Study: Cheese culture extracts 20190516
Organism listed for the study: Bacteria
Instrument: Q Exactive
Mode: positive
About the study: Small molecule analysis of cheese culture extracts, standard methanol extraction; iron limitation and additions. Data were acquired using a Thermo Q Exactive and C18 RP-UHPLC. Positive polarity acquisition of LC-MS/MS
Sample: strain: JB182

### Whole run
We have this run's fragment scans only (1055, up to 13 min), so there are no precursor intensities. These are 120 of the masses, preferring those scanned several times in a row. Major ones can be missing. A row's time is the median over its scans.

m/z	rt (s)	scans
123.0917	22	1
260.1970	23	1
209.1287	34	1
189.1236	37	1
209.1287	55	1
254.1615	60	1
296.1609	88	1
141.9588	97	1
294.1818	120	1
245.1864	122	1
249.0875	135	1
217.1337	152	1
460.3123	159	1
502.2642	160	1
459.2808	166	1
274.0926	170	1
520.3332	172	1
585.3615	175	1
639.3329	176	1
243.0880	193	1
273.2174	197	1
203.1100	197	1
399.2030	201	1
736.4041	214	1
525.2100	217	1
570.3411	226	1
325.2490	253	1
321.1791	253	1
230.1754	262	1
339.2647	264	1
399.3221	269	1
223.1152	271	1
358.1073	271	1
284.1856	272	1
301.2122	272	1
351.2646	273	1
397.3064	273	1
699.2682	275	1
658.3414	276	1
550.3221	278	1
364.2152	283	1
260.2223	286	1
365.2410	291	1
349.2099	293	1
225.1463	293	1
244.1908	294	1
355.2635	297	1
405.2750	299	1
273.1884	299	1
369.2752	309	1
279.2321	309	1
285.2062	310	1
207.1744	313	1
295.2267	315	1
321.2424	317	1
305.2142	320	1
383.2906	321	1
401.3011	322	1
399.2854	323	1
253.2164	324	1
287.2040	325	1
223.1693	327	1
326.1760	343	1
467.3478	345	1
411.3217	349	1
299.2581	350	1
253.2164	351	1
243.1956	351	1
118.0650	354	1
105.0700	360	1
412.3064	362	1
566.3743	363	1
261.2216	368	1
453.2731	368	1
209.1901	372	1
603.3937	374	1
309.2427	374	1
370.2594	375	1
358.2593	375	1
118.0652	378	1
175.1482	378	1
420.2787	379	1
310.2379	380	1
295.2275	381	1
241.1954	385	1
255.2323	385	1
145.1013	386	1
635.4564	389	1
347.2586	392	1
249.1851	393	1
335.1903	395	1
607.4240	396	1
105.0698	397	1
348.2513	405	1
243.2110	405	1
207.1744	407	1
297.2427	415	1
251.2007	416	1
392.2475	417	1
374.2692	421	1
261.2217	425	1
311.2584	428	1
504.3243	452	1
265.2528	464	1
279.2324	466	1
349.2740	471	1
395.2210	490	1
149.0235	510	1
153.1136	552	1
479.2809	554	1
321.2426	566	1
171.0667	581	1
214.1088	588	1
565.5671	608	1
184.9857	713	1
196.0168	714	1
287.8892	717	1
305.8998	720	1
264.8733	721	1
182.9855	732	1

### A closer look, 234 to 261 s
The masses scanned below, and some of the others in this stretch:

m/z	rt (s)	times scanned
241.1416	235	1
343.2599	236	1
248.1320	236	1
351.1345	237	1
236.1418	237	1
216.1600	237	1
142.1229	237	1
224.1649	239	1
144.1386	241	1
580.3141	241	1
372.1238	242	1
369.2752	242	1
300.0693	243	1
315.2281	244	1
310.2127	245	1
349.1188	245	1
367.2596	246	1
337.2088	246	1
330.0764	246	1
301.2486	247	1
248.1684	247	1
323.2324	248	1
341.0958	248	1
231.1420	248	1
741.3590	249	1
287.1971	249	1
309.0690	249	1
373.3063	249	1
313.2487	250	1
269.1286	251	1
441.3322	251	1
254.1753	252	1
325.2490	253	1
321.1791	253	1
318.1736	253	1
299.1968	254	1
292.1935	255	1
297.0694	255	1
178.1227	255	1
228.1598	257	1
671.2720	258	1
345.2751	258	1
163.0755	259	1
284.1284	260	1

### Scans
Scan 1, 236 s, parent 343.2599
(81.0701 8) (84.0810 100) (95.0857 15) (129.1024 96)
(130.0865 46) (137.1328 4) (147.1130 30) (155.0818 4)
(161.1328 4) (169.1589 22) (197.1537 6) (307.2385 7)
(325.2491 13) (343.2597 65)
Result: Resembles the [M+H]+ spectrum of FA 12:2 amide of lysine (m/z 325.2486); the precursor differs by +H2O. (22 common, 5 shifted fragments) Ion formula C18H35N2O4+. Most simply water added: a hydrated form, or a less dehydrated ion of the same compound, position undetermined.
Fragment ions:
  343.2597 C18H35N2O4+ (precursor)
  325.2491 C18H33N2O3+ (loss of H2O)
  307.2385 C18H31N2O2+ (loss of 2 H2O)
  197.1537 C12H21O2+
  161.1328 C12H17+
  155.0818 C7H11N2O2+
  147.1130 C6H15N2O2+
  130.0865 C6H12NO2+
  129.1024 C6H13N2O+
  95.0857 C7H11+
  84.0810 C5H10N+
  81.0701 C6H9+

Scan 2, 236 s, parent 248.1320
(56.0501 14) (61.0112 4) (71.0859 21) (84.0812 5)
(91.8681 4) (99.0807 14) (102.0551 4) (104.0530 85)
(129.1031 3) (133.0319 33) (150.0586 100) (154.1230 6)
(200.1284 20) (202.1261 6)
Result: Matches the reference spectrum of Met-C6:0. Formula C11H21NO3S, ion [M+H]+, structure CCCCCC(=O)NC(CCSC)C(=O)O.
Fragment ions:
  202.1261 C10H20NOS+ (loss of CH2O2)
  200.1284 C10H18NO3+ (loss of CH4S)
  154.1230 C9H16NO+ (loss of C2H6O2S)
  150.0586 C5H12NO2S+ from *NC(CCSC)C(=O)O
  133.0319 C5H9O2S+ from *C(CCSC)C(=O)O
  104.0530 C4H10NS+
  102.0551 C4H8NO2+
  99.0807 C6H11O+ from *C(=O)CCCCC
  84.0812 C5H10N+
  71.0859 C5H11+ from *CCCCC
  61.0112 C2H5S+
  56.0501 C3H6N+

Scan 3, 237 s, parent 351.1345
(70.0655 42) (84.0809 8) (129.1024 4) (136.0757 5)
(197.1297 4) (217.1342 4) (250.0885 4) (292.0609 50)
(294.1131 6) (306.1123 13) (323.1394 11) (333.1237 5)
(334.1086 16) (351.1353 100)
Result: Tentative composition C20H19N2O4+. Confidence 0.79.
Fragment ions:
  351.1353 C20H19N2O4+ (precursor)
  334.1086 C20H16NO4+ (loss of NH3)
  333.1237 C20H17N2O3+ (loss of H2O)
  323.1394 C19H19N2O3+ (loss of CO)
  306.1123 C19H16NO3+ (loss of CH3NO)
  294.1131 C18H16NO3+ (loss of C2H3NO)
  292.0609 C17H10NO4+ (loss of C3H9N)
  136.0757 C8H10NO+
  84.0809 C5H10N+
  70.0655 C4H8N+

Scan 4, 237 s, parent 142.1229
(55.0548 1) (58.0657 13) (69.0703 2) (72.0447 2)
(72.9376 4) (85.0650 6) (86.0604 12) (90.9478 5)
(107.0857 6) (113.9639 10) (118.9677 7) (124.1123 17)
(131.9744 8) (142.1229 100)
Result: Composition C8H16NO+; not identified further. This scan alone may not settle the call. Confidence 0.98.
Fragment ions:
  142.1229 C8H16NO+ (precursor)
  124.1123 C8H14N+ (loss of H2O)
  107.0857 C8H11+ (loss of H2O + NH3)
  86.0604 C4H8NO+ (loss of C4H8)
  85.0650 C5H9O+ (loss of C3H7N)
  72.0447 C3H6NO+ (loss of C5H10)
  69.0703 C5H9+ (loss of C3H7NO)
  58.0657 C3H8N+ (loss of C5H8O)
  55.0548 C4H7+ (loss of C4H9NO)

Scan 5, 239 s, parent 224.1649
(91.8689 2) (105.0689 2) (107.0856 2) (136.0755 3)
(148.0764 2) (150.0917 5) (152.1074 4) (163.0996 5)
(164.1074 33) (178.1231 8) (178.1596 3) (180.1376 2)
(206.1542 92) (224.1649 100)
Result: Likely formula C13H21NO2 ([M+H]+, ion C13H22NO2+). Confidence 0.85.
Fragment ions:
  224.1649 C13H22NO2+ (precursor)
  206.1542 C13H20NO+ (loss of H2O)
  178.1231 C11H16NO+ (loss of C2H6O)
  164.1074 C10H14NO+ (loss of C3H8O)
  152.1074 C9H14NO+ (loss of C4H8O)
  150.0917 C9H12NO+ (loss of C4H10O)

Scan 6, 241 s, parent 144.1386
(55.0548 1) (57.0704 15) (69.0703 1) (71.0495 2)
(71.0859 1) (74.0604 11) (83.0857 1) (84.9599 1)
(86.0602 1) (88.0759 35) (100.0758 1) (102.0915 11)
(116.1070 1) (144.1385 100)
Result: Level 4: C8H18NO+.
Fragment ions:
  144.1385 C8H18NO+ (precursor)
  102.0915 C5H12NO+ (loss of C3H6)
  88.0759 C4H10NO+ (loss of C4H8)
  74.0604 C3H8NO+ (loss of C5H10)
  71.0495 C4H7O+ (loss of C4H11N)
  57.0704 C4H9+ (loss of C4H9NO)

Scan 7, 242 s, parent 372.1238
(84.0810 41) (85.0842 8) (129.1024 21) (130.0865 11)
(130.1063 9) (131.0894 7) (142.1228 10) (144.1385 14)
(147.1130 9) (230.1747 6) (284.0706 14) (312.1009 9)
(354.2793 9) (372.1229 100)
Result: Fragments with one fitting formula: 147.1130 C6H15N2O2+, 144.1385 C8H18NO+, 142.1228 C8H16NO+, 130.0865 C6H12NO2+, 129.1024 C6H13N2O+, 84.0810 C5H10N+. Often a marker: 84.0810 (lysine or pipecolate immonium); isomers are possible. Formula: undetermined. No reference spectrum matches.

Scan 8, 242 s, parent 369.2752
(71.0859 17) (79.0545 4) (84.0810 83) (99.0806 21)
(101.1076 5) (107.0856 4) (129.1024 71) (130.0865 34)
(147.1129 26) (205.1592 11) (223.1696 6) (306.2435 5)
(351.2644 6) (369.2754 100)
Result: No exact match. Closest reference: FA 14:3 amide of lysine ([M+H]+ 351.2642), shifted by +18.0106 (+H2O). 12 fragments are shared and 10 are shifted. Ion formula C20H37N2O4+. Most simply water added: a hydrated form, or a less dehydrated ion of the same compound, position undetermined. The scaffold is a hypothesis.
Fragment ions:
  369.2754 C20H37N2O4+ (precursor)
  351.2644 C20H35N2O3+ (loss of H2O)
  306.2435 C19H32NO2+ (loss of CH5NO2)
  223.1696 C14H23O2+
  205.1592 C14H21O+
  147.1129 C6H15N2O2+
  130.0865 C6H12NO2+
  129.1024 C6H13N2O+
  107.0856 C8H11+
  101.1076 C5H13N2+
  99.0806 C6H11O+
  84.0810 C5H10N+
  79.0545 C6H7+

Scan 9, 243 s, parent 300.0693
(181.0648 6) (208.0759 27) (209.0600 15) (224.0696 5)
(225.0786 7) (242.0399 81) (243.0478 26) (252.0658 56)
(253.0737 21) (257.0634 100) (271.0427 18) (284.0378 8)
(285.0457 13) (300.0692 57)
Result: Composition C16H14NO3S+; not identified further. Confidence 0.99.
Fragment ions:
  300.0692 C16H14NO3S+ (precursor)
  285.0457 C15H11NO3S+•
  284.0378 C15H10NO3S+ (loss of CH4)
  271.0427 C15H11O3S+ (loss of CH3N)
  257.0634 C15H13O2S+ (loss of HNCO)
  253.0737 C15H11NO3+•
  252.0658 C15H10NO3+ (loss of CH4S)
  243.0478 C14H11O2S+ (loss of C2H3NO)
  242.0399 C14H10O2S+•
  209.0600 C14H9O2+ (loss of C2H5NOS)
  208.0759 C14H10NO+ (loss of C2H4O2S)
  181.0648 C13H9O+

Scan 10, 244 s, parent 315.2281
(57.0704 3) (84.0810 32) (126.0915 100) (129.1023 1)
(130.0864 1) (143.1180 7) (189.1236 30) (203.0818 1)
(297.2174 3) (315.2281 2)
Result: Likely formula C16H30N2O4 ([M+H]+, ion C16H31N2O4+). Confidence 0.99. Likely class: Carboxylic acids and derivatives.
Fragment ions:
  315.2281 C16H31N2O4+ (precursor)
  189.1236 C8H17N2O3+
  143.1180 C7H15N2O+
  126.0915 C7H12NO+
  84.0810 C5H10N+
Structure candidates for C16H30N2O4 [M+H]+, most likely first:
  CCCCCCCC(=O)NC(CCCCNC(C)=O)C(=O)O (in silico), p=20%
  CCCCCCCC(=O)NCCCCC(NC(C)=O)C(=O)O (in silico), p=4%
  something else, p=76%

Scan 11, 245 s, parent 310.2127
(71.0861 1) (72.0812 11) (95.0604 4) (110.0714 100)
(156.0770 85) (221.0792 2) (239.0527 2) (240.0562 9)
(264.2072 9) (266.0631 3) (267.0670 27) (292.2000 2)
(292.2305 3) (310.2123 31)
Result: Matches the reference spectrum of C10:0 N-Acyl Histidine. Formula C16H27N3O3, ion [M+H]+, structure CCCCCCCCCC(=O)NC(Cc1c[nH]cn1)C(=O)O. Ambiguous: His-C10:0 (CCCCCCCCCC(=O)NC(Cc1ncc[nH]1)C(=O)O) fits too.
Fragment ions:
  310.2123 C16H28N3O3+ (precursor)
  264.2072 C15H26N3O+ (loss of CH2O2)
  156.0770 C6H10N3O2+
  110.0714 C5H8N3+
  95.0604 C5H7N2+
  71.0861 C5H11+

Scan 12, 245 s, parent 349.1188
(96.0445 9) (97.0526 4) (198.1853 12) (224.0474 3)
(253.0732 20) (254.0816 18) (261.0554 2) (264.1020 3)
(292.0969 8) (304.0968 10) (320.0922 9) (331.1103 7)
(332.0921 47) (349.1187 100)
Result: Tentative composition C20H17N2O4+. Confidence 0.87.
Fragment ions:
  349.1187 C20H17N2O4+ (precursor)
  332.0921 C20H14NO4+ (loss of NH3)
  320.0922 C19H14NO4+ (loss of CH3N)
  304.0968 C19H14NO3+ (loss of CH3NO)
  292.0969 C18H14NO3+ (loss of C2H3NO)
  264.1020 C17H14NO2+ (loss of C3H3NO2)
  261.0554 C17H9O3+ (loss of C3H8N2O)
  254.0816 C15H12NO3+ (loss of C5H5NO)
  253.0732 C15H11NO3+•
  96.0445 C5H6NO+

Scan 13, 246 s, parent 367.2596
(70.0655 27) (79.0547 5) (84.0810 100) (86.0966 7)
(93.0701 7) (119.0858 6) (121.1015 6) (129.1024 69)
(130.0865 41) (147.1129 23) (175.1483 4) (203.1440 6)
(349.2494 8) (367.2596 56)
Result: Likely formula C20H34N2O4 ([M+H]+, ion C20H35N2O4+). Confidence 0.91.
Fragment ions:
  367.2596 C20H35N2O4+ (precursor)
  349.2494 C20H33N2O3+ (loss of H2O)
  203.1440 C14H19O+
  175.1483 C13H19+
  147.1129 C6H15N2O2+
  130.0865 C6H12NO2+
  129.1024 C6H13N2O+
  121.1015 C9H13+
  119.0858 C9H11+
  93.0701 C7H9+
  86.0966 C5H12N+
  84.0810 C5H10N+
  79.0547 C6H7+
  70.0655 C4H8N+

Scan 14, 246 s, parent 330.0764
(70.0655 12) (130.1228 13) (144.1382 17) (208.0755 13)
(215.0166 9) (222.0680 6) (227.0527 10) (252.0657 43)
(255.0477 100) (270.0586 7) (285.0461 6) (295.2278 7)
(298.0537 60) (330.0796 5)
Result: Fragments with one fitting formula: 70.0655 C4H8N+. Formula: undetermined. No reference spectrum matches.

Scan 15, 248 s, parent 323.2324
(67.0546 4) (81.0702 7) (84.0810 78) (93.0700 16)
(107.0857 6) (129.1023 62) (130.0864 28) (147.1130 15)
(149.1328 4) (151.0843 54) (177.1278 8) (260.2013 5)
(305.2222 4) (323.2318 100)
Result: Fragments with one fitting formula: 147.1130 C6H15N2O2+, 130.0864 C6H12NO2+, 129.1023 C6H13N2O+, 107.0857 C8H11+, 93.0700 C7H9+, 84.0810 C5H10N+, 81.0702 C6H9+. Often a marker: 84.0810 (lysine or pipecolate immonium); isomers are possible. Formula: undetermined. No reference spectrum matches.

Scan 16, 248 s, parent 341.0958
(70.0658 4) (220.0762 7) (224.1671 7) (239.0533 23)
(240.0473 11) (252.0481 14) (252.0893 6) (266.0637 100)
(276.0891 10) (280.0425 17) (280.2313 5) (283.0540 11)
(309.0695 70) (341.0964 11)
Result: Tentative composition C18H17N2O3S+. Confidence 0.60.
Fragment ions:
  341.0964 C18H17N2O3S+ (precursor)
  309.0695 C17H13N2O2S+ (loss of CH4O)
  283.0540 C15H11N2O2S+ (loss of C3H6O)
  280.0425 C16H10NO2S+ (loss of C2H7NO)
  266.0637 C16H12NOS+ (loss of C2H5NO2)
  252.0481 C15H10NOS+ (loss of C3H7NO2)
  240.0473 C14H10NOS+
  239.0533 C15H11OS+
  220.0762 C15H10NO+
  70.0658 C4H8N+

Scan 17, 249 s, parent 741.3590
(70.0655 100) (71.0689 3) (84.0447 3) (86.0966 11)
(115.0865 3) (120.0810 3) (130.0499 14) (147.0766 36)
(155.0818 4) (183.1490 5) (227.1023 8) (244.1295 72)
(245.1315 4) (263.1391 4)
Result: Tentatively Pro-Phe-Pro, O=C(NC(Cc1ccccc1)C(=O)N1CCCC1C(=O)O)C1CCCN1 or a related isomer (C19H25N3O4, [2M+Na]+). This ion alone may not settle the call. Confidence 0.61.
Fragment ions:
  244.1295 C10H18N3O4+
  183.1490 C10H19N2O+
  155.0818 C7H11N2O2+
  147.0766 C5H11N2O3+
  130.0499 C5H8NO3+
  86.0966 C5H12N+
  70.0655 C4H8N+

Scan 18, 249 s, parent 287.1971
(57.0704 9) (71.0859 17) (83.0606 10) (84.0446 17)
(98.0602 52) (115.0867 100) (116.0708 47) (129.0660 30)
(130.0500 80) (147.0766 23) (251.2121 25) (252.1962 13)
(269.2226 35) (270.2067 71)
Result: Likely formula C14H26N2O4 ([M+H]+, ion C14H27N2O4+). Confidence 0.85. Likely class: Carboxylic acids and derivatives.
Fragment ions:
  147.0766 C5H11N2O3+
  130.0500 C5H8NO3+
  129.0660 C5H9N2O2+
  116.0708 C5H10NO2+
  115.0867 C5H11N2O+
  98.0602 C5H8NO+
  84.0446 C4H6NO+
  83.0606 C4H7N2+
  71.0859 C5H11+
  57.0704 C4H9+

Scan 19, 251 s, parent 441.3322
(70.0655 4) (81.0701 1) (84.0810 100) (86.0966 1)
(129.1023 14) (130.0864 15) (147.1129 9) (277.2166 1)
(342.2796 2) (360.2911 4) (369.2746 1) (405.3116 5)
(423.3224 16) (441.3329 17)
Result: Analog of FA 17:1 amide of lysine; mass difference +43.9898, +CO2. 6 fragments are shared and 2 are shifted. Likely C24H44N2O5, observed as [M+H]+. Likely change: a carboxyl group added. Treat the relationship as a lead only.
Fragment ions:
  441.3329 C24H45N2O5+ (precursor)
  423.3224 C24H43N2O4+ (loss of H2O)
  405.3116 C24H41N2O3+ (loss of 2 H2O)
  147.1129 C6H15N2O2+
  130.0864 C6H12NO2+
  129.1023 C6H13N2O+
  84.0810 C5H10N+
  81.0701 C6H9+

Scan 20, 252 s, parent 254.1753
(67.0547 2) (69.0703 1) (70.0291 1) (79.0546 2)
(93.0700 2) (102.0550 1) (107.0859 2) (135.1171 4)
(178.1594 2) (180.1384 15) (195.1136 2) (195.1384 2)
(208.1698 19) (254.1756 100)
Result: Composition C14H24NO3+; not identified further. Confidence 0.97. Likely class: Carboxylic acids and derivatives.
Fragment ions:
  254.1756 C14H24NO3+ (precursor)
  208.1698 C13H22NO+ (loss of CH2O2)
  195.1384 C12H19O2+ (loss of C2H5NO)
  180.1384 C11H18NO+ (loss of C3H6O2)
  178.1594 C12H20N+ (loss of C2H4O3)
  135.1171 C10H15+
  107.0859 C8H11+
  102.0550 C4H8NO2+
  93.0700 C7H9+
  79.0546 C6H7+
  70.0291 C3H4NO+
  69.0703 C5H9+
  67.0547 C5H7+

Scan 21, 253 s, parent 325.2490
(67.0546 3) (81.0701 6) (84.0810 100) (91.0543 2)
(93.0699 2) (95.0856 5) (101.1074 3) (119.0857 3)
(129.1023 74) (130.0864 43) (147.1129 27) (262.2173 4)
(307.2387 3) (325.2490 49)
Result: Likely formula C18H32N2O3 ([M+H]+, ion C18H33N2O3+). Confidence 0.91. Likely class: Carboxylic acids and derivatives.
Fragment ions:
  325.2490 C18H33N2O3+ (precursor)
  147.1129 C6H15N2O2+
  130.0864 C6H12NO2+
  129.1023 C6H13N2O+
  95.0856 C7H11+
  84.0810 C5H10N+
  81.0701 C6H9+

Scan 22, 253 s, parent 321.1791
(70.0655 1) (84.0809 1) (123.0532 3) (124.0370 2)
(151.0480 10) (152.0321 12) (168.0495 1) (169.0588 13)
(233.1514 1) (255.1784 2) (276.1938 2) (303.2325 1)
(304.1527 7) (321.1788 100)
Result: Likely formula C15H26N2O4 ([M+Na]+, ion C15H26N2NaO4+). Confidence 0.97. Likely class: Carboxylic acids and derivatives.
Fragment ions:
  321.1788 C15H26N2NaO4+ (precursor)
  304.1527 C15H23NNaO4+ (loss of NH3)
  233.1514 C13H22NaO2+ (loss of C2H4N2O2)
  169.0588 C5H10N2NaO3+
  152.0321 C5H7NNaO3+
  151.0480 C5H8N2NaO2+
  124.0370 C4H7NNaO2+
  123.0532 C4H8N2NaO+
  84.0809 C5H10N+
  70.0655 C4H8N+

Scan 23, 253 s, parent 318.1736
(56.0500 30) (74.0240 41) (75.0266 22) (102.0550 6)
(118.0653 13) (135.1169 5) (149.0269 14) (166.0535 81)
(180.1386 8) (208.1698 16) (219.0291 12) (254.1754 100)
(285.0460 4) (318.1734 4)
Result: Likely formula C15H27NO4S ([M+H]+, ion C15H28NO4S+). Confidence 0.81. Likely class: Carboxylic acids and derivatives.
Fragment ions:
  318.1734 C15H28NO4S+ (precursor)
  254.1754 C14H24NO3+ (loss of CH4OS)
  208.1698 C13H22NO+
  180.1386 C11H18NO+
  166.0535 C5H12NO3S+
  149.0269 C5H9O3S+
  135.1169 C10H15+
  118.0653 C8H8N+
  102.0550 C4H8NO2+
  75.0266 C3H7S+
  74.0240 C2H4NO2+
  56.0500 C3H6N+

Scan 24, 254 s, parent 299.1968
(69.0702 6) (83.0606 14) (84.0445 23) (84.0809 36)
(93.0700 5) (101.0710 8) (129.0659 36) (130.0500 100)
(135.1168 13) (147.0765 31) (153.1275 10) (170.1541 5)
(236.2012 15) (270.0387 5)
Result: Comes out with scan 22, and the two masses fit one molecule, C15H26N2O4, as [M+Na]+ there and [M+H]+ here. The ion is then C15H27N2O4+.
Fragment ions:
  170.1541 C10H20NO+
  153.1275 C10H17O+
  147.0765 C5H11N2O3+
  135.1168 C10H15+
  130.0500 C5H8NO3+
  129.0659 C5H9N2O2+
  101.0710 C4H9N2O+
  93.0700 C7H9+
  84.0809 C5H10N+
  84.0445 C4H6NO+
  83.0606 C4H7N2+
  69.0702 C5H9+

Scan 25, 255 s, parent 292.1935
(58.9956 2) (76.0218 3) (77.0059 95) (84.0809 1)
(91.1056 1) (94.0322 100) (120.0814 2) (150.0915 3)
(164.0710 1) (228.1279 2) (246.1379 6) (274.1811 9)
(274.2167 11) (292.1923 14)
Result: Tentative formulas, best first: C14H30NO3S+ 0.26. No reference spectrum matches.

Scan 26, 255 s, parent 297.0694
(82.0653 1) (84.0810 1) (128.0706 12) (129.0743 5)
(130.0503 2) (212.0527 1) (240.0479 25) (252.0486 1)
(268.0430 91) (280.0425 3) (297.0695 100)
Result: Tentative formulas, best first: C16H13N2O2S+ 0.58; C10H14N2NaO7+ 0.42. If right, neutral C16H12N2O2S, [M+H]+. Assuming C16H13N2O2S+: assigned ions: 268.0430 C15H10NO2S+, 240.0479 C14H10NOS+. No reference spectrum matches.

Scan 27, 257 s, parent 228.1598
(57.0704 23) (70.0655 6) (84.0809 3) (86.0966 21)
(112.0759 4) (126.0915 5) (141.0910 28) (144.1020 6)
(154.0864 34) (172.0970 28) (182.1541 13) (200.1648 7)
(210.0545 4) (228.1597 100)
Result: Composition C12H22NO3+; not identified further. Confidence 0.99.
Fragment ions:
  228.1597 C12H22NO3+ (precursor)
  200.1648 C11H22NO2+ (loss of CO)
  182.1541 C11H20NO+ (loss of CH2O2)
  172.0970 C8H14NO3+ (loss of C4H8)
  154.0864 C8H12NO2+ (loss of C4H10O)
  144.1020 C7H14NO2+ (loss of C5H8O)
  141.0910 C8H13O2+ (loss of C4H9NO)
  126.0915 C7H12NO+
  112.0759 C6H10NO+
  86.0966 C5H12N+
  84.0809 C5H10N+
  70.0655 C4H8N+
  57.0704 C4H9+

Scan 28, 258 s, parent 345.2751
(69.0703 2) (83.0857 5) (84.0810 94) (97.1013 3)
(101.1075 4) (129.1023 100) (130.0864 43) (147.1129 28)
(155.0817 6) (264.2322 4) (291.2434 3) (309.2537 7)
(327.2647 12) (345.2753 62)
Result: Likely formula C18H36N2O4 ([M+H]+, ion C18H37N2O4+). Confidence 0.99. Likely class: Carboxylic acids and derivatives.
Fragment ions:
  345.2753 C18H37N2O4+ (precursor)
  327.2647 C18H35N2O3+ (loss of H2O)
  309.2537 C18H33N2O2+ (loss of 2 H2O)
  155.0817 C7H11N2O2+
  147.1129 C6H15N2O2+
  130.0864 C6H12NO2+
  129.1023 C6H13N2O+
  84.0810 C5H10N+
  83.0857 C6H11+
Structure candidates for C18H36N2O4 [M+H]+, most likely first:
  3-hydroxylauroyl lysine, CCCCCCCCCC(O)CC(=O)NC(CCCCN)C(=O)O (in silico), p=11%
  3-hydroxytridecanoyl ornithine, CCCCCCCCCCC(O)CC(=O)NC(CCCN)C(=O)O, p=6%
  something else, p=83%

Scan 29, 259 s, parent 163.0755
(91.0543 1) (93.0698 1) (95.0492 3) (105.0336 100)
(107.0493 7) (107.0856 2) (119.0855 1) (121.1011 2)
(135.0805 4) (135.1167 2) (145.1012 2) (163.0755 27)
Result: Composition C10H11O2+; not identified further. Confidence 1.00.
Fragment ions:
  163.0755 C10H11O2+ (precursor)
  107.0493 C7H7O+ (loss of C3H4O)
  105.0336 C7H5O+ (loss of C3H6O)

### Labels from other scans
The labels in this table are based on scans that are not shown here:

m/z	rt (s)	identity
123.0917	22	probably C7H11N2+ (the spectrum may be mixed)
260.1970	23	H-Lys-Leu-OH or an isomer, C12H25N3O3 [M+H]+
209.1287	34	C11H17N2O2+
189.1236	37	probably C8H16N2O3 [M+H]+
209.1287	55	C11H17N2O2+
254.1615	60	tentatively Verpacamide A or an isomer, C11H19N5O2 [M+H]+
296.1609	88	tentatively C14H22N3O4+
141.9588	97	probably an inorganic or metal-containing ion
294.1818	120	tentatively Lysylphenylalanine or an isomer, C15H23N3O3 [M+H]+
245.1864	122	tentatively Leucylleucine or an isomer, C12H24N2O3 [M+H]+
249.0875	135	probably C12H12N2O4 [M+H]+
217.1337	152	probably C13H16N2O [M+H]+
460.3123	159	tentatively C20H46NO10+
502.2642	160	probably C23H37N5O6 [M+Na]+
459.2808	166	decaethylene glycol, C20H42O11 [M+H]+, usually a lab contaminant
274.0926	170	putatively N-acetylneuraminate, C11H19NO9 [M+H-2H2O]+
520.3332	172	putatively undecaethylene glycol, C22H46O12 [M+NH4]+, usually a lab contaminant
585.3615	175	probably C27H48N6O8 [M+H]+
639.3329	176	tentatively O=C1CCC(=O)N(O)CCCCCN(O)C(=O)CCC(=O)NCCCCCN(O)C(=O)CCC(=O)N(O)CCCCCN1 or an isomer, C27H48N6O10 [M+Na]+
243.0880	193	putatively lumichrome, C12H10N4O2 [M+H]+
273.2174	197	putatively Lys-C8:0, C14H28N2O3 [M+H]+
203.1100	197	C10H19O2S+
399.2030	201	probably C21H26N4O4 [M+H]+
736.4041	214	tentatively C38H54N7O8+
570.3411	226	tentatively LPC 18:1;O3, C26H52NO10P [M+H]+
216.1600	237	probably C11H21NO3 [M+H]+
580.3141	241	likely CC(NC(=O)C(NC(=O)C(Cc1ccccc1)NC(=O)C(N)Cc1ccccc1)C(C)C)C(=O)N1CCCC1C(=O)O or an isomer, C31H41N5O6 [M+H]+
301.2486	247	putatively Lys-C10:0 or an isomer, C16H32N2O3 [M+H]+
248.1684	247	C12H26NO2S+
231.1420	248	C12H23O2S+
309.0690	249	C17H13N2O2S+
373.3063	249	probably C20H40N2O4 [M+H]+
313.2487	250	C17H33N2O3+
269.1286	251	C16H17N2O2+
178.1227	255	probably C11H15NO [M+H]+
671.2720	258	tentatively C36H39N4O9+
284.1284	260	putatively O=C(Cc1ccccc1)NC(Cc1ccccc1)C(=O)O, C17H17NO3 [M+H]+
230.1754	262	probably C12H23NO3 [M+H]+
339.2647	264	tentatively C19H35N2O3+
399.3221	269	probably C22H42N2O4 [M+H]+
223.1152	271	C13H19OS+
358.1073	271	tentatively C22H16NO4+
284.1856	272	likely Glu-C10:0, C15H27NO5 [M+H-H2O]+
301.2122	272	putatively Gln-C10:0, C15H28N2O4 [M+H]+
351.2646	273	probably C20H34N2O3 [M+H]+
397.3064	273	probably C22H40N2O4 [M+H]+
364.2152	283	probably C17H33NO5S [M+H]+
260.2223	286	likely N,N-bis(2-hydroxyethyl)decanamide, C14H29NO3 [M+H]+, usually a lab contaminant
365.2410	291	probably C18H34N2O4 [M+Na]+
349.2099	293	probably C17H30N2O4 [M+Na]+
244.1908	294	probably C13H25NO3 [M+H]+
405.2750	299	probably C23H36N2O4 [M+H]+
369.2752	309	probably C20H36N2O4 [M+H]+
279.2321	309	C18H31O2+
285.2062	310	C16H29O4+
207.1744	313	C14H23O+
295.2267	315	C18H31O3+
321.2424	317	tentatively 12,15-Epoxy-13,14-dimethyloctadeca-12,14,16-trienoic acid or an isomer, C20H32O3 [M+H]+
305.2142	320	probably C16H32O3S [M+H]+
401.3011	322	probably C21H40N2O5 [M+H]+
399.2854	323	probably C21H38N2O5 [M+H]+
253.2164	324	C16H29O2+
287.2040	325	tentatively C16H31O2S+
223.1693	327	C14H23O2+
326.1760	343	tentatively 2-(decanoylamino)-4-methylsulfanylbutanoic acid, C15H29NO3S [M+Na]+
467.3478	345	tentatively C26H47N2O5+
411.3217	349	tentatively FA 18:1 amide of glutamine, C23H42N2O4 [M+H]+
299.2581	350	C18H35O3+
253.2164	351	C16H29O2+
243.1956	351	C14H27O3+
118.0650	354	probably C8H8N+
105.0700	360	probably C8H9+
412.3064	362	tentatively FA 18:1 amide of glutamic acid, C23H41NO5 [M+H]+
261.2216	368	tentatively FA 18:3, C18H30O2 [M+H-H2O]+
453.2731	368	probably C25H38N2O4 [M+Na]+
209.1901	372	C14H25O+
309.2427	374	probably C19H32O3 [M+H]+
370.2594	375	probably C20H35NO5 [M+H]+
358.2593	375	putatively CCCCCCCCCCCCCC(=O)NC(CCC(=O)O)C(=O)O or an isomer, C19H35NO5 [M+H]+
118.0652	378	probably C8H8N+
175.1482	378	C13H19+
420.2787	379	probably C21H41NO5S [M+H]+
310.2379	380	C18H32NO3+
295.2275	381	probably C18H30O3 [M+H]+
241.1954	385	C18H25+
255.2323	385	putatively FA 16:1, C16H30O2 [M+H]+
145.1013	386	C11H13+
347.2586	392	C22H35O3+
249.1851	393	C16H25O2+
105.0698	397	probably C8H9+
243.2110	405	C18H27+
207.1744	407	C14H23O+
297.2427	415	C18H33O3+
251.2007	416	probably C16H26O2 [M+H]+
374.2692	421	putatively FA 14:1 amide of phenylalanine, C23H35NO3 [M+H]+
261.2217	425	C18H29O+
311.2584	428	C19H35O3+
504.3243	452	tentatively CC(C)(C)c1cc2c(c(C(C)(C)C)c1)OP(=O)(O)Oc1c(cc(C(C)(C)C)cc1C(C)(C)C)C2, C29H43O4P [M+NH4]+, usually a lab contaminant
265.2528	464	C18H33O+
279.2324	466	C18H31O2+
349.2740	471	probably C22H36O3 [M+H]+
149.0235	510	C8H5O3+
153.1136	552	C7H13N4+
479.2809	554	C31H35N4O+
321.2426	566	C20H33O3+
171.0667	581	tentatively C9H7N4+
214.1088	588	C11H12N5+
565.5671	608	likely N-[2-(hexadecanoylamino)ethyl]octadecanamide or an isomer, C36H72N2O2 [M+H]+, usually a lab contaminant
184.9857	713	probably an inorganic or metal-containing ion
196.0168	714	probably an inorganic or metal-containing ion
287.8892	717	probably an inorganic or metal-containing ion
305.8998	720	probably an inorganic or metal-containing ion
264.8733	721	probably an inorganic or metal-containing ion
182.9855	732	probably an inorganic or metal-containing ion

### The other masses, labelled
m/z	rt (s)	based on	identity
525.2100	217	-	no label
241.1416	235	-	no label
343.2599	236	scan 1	C18H35N2O4+
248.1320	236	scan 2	putatively Met-C6:0, C11H21NO3S [M+H]+
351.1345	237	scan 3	tentatively C20H19N2O4+
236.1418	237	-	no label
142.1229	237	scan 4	probably C8H16NO+
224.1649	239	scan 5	probably C13H21NO2 [M+H]+
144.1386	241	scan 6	C8H18NO+
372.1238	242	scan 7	no label
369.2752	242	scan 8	C20H37N2O4+
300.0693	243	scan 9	C16H14NO3S+
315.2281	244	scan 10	probably C16H30N2O4 [M+H]+
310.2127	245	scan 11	putatively C10:0 N-Acyl Histidine or an isomer, C16H27N3O3 [M+H]+
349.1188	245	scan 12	tentatively C20H17N2O4+
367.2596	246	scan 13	probably C20H34N2O4 [M+H]+
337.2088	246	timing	probably [M+Na]+ of the molecule that gives 315.2281 (C16H30N2O4)
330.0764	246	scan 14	no label
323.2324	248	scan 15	no label
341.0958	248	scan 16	tentatively C18H17N2O3S+
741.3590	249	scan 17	tentatively Pro-Phe-Pro or an isomer, C19H25N3O4 [2M+Na]+
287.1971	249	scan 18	probably C14H26N2O4 [M+H]+
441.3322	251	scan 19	probably C24H44N2O5 [M+H]+
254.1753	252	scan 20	C14H24NO3+
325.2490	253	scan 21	probably C18H32N2O3 [M+H]+
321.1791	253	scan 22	probably C15H26N2O4 [M+Na]+
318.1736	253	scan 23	probably C15H27NO4S [M+H]+
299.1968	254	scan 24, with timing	probably [M+H]+ of the molecule that gives 321.1791 (C15H26N2O4)
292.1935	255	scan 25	no label
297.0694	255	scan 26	no label
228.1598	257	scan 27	C12H22NO3+
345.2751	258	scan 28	probably C18H36N2O4 [M+H]+
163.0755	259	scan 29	C10H11O2+
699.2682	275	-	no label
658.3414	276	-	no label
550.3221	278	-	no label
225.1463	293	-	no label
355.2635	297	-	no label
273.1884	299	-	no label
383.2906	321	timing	probably [M+H-H2O]+ of the molecule that gives 401.3011 (C21H40N2O5)
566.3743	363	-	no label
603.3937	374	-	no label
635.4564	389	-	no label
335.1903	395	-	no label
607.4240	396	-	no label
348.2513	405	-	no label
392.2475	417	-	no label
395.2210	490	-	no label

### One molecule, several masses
- At 244 s, 2 masses probably come from one molecule, C16H30N2O4: 315.2281 [M+H]+ and 337.2088 [M+Na]+.
- At 253 s, 2 masses probably come from one molecule, C15H26N2O4: 321.1791 [M+Na]+ and 299.1968 [M+H]+.
- At 322 s, 2 masses probably come from one molecule, C21H40N2O5: 401.3011 [M+H]+ and 383.2906 [M+H-H2O]+.